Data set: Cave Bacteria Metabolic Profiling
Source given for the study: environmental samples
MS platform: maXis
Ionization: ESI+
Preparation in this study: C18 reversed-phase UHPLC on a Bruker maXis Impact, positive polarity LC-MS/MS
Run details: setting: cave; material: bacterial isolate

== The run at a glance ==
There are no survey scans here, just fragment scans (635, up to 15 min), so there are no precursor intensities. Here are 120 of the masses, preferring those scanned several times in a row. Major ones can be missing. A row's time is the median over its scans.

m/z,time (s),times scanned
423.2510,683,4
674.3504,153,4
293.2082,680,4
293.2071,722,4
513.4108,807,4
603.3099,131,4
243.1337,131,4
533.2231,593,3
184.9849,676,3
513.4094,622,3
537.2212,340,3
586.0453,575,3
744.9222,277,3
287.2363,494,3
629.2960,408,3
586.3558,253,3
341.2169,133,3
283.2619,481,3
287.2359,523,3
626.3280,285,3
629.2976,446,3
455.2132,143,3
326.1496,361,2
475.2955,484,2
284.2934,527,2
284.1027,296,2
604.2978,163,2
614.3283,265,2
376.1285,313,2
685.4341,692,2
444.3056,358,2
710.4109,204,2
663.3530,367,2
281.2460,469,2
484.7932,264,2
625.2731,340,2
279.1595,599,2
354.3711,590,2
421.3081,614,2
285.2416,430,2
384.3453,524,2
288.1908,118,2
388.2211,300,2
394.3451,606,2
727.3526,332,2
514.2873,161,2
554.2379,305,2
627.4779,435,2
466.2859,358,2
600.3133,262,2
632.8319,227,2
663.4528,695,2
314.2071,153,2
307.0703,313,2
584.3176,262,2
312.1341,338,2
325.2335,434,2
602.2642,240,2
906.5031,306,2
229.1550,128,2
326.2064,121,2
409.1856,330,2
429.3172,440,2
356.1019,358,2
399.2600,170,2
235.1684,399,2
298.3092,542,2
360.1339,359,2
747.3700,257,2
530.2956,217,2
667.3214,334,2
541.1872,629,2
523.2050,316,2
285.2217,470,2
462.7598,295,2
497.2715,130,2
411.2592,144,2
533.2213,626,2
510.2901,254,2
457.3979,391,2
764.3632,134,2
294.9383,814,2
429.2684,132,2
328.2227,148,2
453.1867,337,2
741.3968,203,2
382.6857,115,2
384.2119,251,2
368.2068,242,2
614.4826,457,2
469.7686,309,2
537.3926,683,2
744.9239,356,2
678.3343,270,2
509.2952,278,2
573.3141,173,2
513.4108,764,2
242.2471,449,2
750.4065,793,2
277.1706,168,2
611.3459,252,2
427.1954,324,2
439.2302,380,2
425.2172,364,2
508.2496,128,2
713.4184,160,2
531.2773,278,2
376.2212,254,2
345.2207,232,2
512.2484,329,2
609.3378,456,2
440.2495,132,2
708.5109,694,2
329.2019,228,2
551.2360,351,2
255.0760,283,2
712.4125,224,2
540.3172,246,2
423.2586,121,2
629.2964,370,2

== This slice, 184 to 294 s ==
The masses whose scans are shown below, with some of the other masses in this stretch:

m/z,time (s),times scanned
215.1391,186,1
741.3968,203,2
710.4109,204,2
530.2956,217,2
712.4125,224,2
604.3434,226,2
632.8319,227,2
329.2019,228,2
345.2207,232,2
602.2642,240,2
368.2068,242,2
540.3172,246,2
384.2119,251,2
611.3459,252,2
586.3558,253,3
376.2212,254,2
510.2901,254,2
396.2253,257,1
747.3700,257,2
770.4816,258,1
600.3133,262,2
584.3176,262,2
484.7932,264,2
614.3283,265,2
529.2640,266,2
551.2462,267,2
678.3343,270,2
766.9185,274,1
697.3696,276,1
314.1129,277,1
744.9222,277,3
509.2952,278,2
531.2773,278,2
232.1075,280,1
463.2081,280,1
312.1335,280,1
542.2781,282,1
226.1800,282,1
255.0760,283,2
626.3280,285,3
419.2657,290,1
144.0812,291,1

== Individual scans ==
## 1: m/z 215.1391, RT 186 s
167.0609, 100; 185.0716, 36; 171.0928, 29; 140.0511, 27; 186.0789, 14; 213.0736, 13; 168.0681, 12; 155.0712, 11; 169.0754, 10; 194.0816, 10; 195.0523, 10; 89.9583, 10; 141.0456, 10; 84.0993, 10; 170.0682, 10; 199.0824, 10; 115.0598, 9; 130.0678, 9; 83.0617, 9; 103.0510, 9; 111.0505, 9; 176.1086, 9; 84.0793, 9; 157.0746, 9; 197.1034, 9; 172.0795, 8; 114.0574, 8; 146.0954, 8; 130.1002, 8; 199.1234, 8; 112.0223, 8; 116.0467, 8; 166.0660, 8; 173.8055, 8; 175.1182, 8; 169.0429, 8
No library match. No confident formula. Low-mass fragments fit 84.0793 C5H10N+, 83.0617 C4H7N2+.

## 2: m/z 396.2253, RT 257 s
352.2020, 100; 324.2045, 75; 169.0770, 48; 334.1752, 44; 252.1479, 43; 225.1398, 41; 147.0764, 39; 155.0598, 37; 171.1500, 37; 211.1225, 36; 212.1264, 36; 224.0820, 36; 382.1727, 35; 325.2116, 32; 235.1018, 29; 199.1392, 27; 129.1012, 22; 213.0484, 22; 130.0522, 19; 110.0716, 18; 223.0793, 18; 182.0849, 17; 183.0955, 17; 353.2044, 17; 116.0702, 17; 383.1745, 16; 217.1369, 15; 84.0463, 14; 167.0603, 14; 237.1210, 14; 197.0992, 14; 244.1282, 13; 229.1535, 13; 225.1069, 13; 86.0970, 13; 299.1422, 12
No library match. No confident formula. Low-mass fragments fit 116.0702 C5H10NO2+, 86.0970 C5H12N+, 84.0463 C4H6NO+.

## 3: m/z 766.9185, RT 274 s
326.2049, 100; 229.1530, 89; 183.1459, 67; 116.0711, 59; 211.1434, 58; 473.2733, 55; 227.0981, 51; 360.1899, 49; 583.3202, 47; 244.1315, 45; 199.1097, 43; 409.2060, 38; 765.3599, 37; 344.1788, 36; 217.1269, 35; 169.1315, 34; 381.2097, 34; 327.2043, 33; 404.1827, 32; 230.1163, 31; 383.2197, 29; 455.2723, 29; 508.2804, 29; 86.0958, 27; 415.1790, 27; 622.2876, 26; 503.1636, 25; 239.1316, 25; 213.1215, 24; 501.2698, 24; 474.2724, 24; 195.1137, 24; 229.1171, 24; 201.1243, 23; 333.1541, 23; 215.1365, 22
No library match. No confident formula. Low-mass fragments fit 116.0711 C5H10NO2+, 86.0958 C5H12N+.

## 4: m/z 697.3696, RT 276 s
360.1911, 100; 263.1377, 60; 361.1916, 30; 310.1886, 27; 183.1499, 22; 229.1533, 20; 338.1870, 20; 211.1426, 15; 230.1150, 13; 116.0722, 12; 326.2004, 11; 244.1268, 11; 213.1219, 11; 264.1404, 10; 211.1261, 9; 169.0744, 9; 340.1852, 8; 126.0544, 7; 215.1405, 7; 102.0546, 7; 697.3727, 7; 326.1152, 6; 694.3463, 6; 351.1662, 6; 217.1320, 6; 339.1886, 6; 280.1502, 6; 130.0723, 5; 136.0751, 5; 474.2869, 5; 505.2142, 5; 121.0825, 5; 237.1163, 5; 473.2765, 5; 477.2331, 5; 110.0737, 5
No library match. No confident formula. Low-mass fragments fit 116.0722 C5H10NO2+, 102.0546 C4H8NO2+.

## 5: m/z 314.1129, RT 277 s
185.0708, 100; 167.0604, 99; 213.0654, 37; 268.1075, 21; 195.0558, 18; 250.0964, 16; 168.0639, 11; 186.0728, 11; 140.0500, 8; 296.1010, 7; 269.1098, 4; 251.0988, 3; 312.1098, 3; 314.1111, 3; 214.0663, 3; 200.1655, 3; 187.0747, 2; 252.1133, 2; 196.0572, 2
Tentatively CC(O)C(NC(=O)c1cc2c(cn1)[nH]c1ccccc12)C(=O)O (C16H15N3O4, [M+H]+). (p = 0.61).
Assigned peaks:
  314.1111: C16H16N3O4+ precursor
  296.1010: C16H14N3O3+ (loss of H2O)
  268.1075: C15H14N3O2+ (loss of CH2O2)
  250.0964: C15H12N3O+ (loss of CH2O2 + H2O)
  213.0654: C12H9N2O2+ (loss of C4H7NO2)
  195.0558: C12H7N2O+ (loss of C4H9NO3)
  185.0708: C11H9N2O+ (loss of C5H7NO3)
  167.0604: C11H7N2+ (loss of C5H9NO4)
  140.0500: C10H6N+ (loss of C6H10N2O4)
Possible structures for C16H15N3O4 [M+H]+ (probability):
  CC(O)C(NC(=O)c1cc2c(cn1)[nH]c1ccccc12)C(=O)O: 0.61
  CC(O)C(NC(=O)c1nccc2c1[nH]c1ccccc12)C(=O)O (in silico): 0.04
  something else: 0.35

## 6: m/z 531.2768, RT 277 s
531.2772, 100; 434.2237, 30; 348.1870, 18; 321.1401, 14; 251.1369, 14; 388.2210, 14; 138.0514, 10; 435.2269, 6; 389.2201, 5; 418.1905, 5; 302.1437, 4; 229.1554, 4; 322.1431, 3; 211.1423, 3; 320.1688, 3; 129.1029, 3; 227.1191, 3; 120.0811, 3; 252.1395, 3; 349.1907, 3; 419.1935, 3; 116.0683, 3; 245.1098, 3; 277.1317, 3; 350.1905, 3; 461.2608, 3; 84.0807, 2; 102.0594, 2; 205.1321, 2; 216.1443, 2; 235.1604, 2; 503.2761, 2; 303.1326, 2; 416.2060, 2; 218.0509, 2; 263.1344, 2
Ion C25H40N4NaO7+, likely [M+Na]+ of C25H40N4O7; structure open. This scan alone may not settle the call. (p = 0.90).
Assigned peaks:
  531.2772: C25H40N4NaO7+ precursor
  227.1191: C14H15N2O+
  129.1029: C6H13N2O+
  120.0811: C8H10N+
  84.0807: C5H10N+

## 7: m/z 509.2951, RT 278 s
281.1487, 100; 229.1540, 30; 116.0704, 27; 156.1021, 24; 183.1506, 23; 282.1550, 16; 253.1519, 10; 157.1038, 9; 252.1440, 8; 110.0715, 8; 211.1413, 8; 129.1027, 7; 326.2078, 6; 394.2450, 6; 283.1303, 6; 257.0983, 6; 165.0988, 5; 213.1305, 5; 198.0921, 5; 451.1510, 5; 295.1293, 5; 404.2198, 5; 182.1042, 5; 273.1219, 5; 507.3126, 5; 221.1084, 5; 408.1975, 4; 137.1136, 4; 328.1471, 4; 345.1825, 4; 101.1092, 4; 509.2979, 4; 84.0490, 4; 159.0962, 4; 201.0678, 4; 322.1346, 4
Comes out with scan 6, and the two masses fit one molecule, C25H40N4O7, as [M+Na]+ there and [M+H]+ here. That would make the ion C25H41N4O7+.
Assigned peaks:
  509.2979: C25H41N4O7+ precursor
  408.1975: C21H30NO7+ (loss of C4H11N3)
  404.2198: C21H30N3O5+ (loss of C4H11NO2)
  328.1471: C14H22N3O6+ (loss of C11H19NO)
  295.1293: C14H19N2O5+
  283.1303: C13H19N2O5+
  257.0983: C19H13O+
  252.1440: C10H22NO6+
  229.1540: C11H21N2O3+
  221.1084: C15H13N2+
  211.1413: C6H19N4O4+
  198.0921: C13H12NO+
  183.1506: C10H19N2O+
  182.1042: C6H16NO5+
  165.0988: C4H13N4O3+
  156.1021: C8H14NO2+
  129.1027: C6H13N2O+
  116.0704: C5H10NO2+
  110.0715: C5H8N3+
  101.1092: C5H13N2+

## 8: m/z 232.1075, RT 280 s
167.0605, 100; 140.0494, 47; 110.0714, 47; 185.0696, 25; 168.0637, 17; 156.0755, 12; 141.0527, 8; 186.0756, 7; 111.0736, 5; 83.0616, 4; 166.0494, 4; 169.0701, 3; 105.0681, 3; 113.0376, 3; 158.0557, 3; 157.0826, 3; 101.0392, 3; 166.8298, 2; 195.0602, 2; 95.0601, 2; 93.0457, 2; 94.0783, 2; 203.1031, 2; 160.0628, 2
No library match. Formula candidates: C12H14N3O2+, score 0.73. The first would be C12H13N3O2 as [M+H]+. Under C12H14N3O2+: fragments: 185.0696 C11H9N2O+, 167.0605 C11H7N2+, 156.0755 C6H10N3O2+, 140.0494 C10H6N+, 110.0714 C5H8N3+, 83.0616 C4H7N2+.

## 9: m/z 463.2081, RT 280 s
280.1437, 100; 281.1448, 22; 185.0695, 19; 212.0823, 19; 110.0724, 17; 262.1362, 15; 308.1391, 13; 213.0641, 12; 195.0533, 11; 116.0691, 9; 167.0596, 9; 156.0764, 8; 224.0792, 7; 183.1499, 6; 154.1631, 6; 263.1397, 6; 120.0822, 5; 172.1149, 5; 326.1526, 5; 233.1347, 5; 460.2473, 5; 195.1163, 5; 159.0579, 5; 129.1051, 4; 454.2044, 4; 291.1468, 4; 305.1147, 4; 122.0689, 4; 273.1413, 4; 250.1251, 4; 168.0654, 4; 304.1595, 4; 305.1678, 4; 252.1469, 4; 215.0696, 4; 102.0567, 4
Ion C24H27N6O4+, likely [M+H]+ of C24H26N6O4; structure open. (p = 0.71).
Assigned peaks:
  305.1678: C20H21N2O+ (loss of C4H6N4O3)
  304.1595: C18H18N5+ (loss of C6H9NO4)
  273.1413: C19H17N2+ (loss of C5H10N4O4)
  262.1362: C17H16N3+
  250.1251: C17H16NO+
  224.0792: C8H10N5O3+
  212.0823: C12H10N3O+
  195.1163: C15H15+
  183.1499: C10H19N2O+
  167.0596: C11H7N2+
  156.0764: C6H10N3O2+
  120.0822: C8H10N+
  110.0724: C5H8N3+

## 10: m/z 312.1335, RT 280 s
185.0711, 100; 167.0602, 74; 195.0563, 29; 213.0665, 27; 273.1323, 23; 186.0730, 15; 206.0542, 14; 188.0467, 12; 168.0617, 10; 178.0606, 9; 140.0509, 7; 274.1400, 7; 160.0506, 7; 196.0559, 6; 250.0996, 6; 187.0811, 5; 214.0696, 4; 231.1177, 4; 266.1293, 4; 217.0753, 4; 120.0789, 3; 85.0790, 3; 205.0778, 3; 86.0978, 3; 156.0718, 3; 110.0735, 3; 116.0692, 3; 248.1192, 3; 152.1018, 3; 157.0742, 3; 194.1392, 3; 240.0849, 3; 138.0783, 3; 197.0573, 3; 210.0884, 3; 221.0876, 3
Tentatively CC(C)C(NC(=O)c1cc2c(cn1)[nH]c1ccccc12)C(=O)O (C17H17N3O3, [M+H]+). (p = 0.69).
Assigned peaks:
  250.0996: C15H12N3O+ (loss of C2H6O2)
  213.0665: C12H9N2O2+ (loss of C5H9NO)
  206.0542: C9H8N3O3+ (loss of C8H10)
  195.0563: C12H7N2O+ (loss of C5H11NO2)
  188.0467: C9H6N3O2+ (loss of C8H12O)
  185.0711: C11H9N2O+ (loss of C6H9NO2)
  178.0606: C8H8N3O2+ (loss of C9H10O)
  167.0602: C11H7N2+ (loss of C6H11NO3)
  160.0506: C8H6N3O+ (loss of C9H12O2)
  140.0509: C10H6N+ (loss of C7H12N2O3)
Possible structures for C17H17N3O3 [M+H]+ (probability):
  CC(C)C(NC(=O)c1cc2c(cn1)[nH]c1ccccc12)C(=O)O: 0.69
  something else: 0.31

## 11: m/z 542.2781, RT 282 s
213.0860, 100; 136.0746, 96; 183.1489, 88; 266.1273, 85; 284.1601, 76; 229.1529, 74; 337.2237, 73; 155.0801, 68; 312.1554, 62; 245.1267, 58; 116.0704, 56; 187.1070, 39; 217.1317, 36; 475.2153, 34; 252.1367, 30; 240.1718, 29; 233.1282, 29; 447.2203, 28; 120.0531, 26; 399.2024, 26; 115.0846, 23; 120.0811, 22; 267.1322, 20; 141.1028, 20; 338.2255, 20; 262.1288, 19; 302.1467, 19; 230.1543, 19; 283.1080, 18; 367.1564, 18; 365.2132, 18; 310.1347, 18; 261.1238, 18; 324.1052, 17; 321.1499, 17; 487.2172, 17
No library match. No confident formula. Low-mass fragments fit 116.0704 C5H10NO2+.

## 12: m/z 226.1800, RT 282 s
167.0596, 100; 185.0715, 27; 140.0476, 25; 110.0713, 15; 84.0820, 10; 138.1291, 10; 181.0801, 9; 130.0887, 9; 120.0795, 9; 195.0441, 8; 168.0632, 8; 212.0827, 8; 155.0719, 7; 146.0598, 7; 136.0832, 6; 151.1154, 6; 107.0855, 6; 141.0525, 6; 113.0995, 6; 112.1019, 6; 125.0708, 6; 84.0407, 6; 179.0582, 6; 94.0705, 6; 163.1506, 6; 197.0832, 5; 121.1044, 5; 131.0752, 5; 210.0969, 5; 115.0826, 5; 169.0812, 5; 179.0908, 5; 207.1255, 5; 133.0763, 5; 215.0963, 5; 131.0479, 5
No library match. No confident formula. Low-mass fragments fit 138.1291 C9H16N+, 84.0820 C5H10N+.

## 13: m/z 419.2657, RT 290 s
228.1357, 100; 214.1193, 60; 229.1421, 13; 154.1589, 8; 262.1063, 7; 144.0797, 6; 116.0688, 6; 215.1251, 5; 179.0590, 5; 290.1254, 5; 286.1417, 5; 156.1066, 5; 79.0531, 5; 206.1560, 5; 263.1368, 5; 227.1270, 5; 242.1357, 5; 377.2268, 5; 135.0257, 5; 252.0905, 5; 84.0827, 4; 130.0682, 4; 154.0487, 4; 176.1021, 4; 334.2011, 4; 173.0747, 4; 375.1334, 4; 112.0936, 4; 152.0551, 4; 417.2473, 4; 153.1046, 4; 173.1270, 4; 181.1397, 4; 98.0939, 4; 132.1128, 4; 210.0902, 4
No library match. No confident formula. Low-mass fragments fit 154.1589 C10H20N+, 116.0688 C5H10NO2+.

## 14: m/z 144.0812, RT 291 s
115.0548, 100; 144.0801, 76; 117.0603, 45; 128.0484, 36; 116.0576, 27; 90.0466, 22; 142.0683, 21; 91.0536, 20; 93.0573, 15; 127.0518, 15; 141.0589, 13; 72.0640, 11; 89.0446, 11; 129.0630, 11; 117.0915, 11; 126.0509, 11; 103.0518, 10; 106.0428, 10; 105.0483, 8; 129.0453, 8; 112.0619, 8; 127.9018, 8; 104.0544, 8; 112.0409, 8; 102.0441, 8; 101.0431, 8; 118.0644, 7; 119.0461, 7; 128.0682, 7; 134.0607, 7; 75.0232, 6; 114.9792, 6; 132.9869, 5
Ion formula C10H10N+; adduct and structure open. This scan alone may not settle the call. (p = 0.98).
Assigned peaks:
  144.0801: C10H10N+ precursor
  128.0484: C9H6N+ (loss of CH4)
  115.0548: C9H7+ (loss of CH3N)
  91.0536: C7H7+ (loss of C3H3N)

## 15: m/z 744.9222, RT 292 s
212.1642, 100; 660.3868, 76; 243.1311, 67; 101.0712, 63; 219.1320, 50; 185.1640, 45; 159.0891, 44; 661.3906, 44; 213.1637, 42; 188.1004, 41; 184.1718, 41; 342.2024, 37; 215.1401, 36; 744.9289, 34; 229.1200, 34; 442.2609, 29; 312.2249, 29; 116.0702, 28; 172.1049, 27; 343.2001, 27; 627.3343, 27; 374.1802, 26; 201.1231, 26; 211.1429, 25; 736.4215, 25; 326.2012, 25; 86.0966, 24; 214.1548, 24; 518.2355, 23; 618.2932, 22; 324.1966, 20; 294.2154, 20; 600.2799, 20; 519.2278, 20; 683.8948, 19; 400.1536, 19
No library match. No confident formula. Low-mass fragments fit 116.0702 C5H10NO2+, 101.0712 C4H9N2O+, 86.0966 C5H12N+.

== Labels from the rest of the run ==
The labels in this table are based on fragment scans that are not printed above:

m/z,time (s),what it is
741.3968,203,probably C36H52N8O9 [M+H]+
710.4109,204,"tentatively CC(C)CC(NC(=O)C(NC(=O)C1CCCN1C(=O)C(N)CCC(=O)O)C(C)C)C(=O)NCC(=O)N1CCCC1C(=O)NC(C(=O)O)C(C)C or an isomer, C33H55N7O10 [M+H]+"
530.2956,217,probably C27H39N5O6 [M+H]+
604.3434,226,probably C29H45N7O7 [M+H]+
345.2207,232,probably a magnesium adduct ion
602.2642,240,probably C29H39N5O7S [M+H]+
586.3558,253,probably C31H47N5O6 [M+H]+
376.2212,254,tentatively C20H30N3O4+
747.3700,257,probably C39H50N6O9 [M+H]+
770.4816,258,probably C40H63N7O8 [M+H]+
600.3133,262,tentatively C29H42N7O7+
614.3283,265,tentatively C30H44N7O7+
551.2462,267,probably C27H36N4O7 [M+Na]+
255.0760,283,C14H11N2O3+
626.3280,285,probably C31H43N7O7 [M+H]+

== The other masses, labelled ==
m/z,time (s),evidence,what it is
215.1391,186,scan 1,no label
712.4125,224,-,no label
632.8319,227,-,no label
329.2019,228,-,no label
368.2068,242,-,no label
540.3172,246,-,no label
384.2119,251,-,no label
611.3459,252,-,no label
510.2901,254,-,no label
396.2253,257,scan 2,no label
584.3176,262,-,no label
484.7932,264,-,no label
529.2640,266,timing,probably [M+H]+ of the molecule that gives 551.2462 (C27H36N4O7)
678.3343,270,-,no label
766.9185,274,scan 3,no label
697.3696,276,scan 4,no label
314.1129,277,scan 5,"tentatively CC(O)C(NC(=O)c1cc2c(cn1)[nH]c1ccccc12)C(=O)O, C16H15N3O4 [M+H]+"
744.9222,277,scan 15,no label
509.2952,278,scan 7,probably C25H40N4O7 [M+H]+
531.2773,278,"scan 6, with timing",probably [M+Na]+ of the molecule that gives 509.2952 (C25H40N4O7)
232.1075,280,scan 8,no label
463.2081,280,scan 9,probably C24H26N6O4 [M+H]+
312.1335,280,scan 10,"tentatively CC(C)C(NC(=O)c1cc2c(cn1)[nH]c1ccccc12)C(=O)O, C17H17N3O3 [M+H]+"
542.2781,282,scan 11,no label
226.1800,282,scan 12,no label
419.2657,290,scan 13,no label
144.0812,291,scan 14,probably C10H10N+

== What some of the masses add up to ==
- At 267 s, 2 masses probably come from one molecule, C27H36N4O7: 551.2462 [M+Na]+ and 529.2640 [M+H]+.
- At 278 s, 2 masses probably come from one molecule, C25H40N4O7: 509.2952 [M+H]+ and 531.2773 [M+Na]+.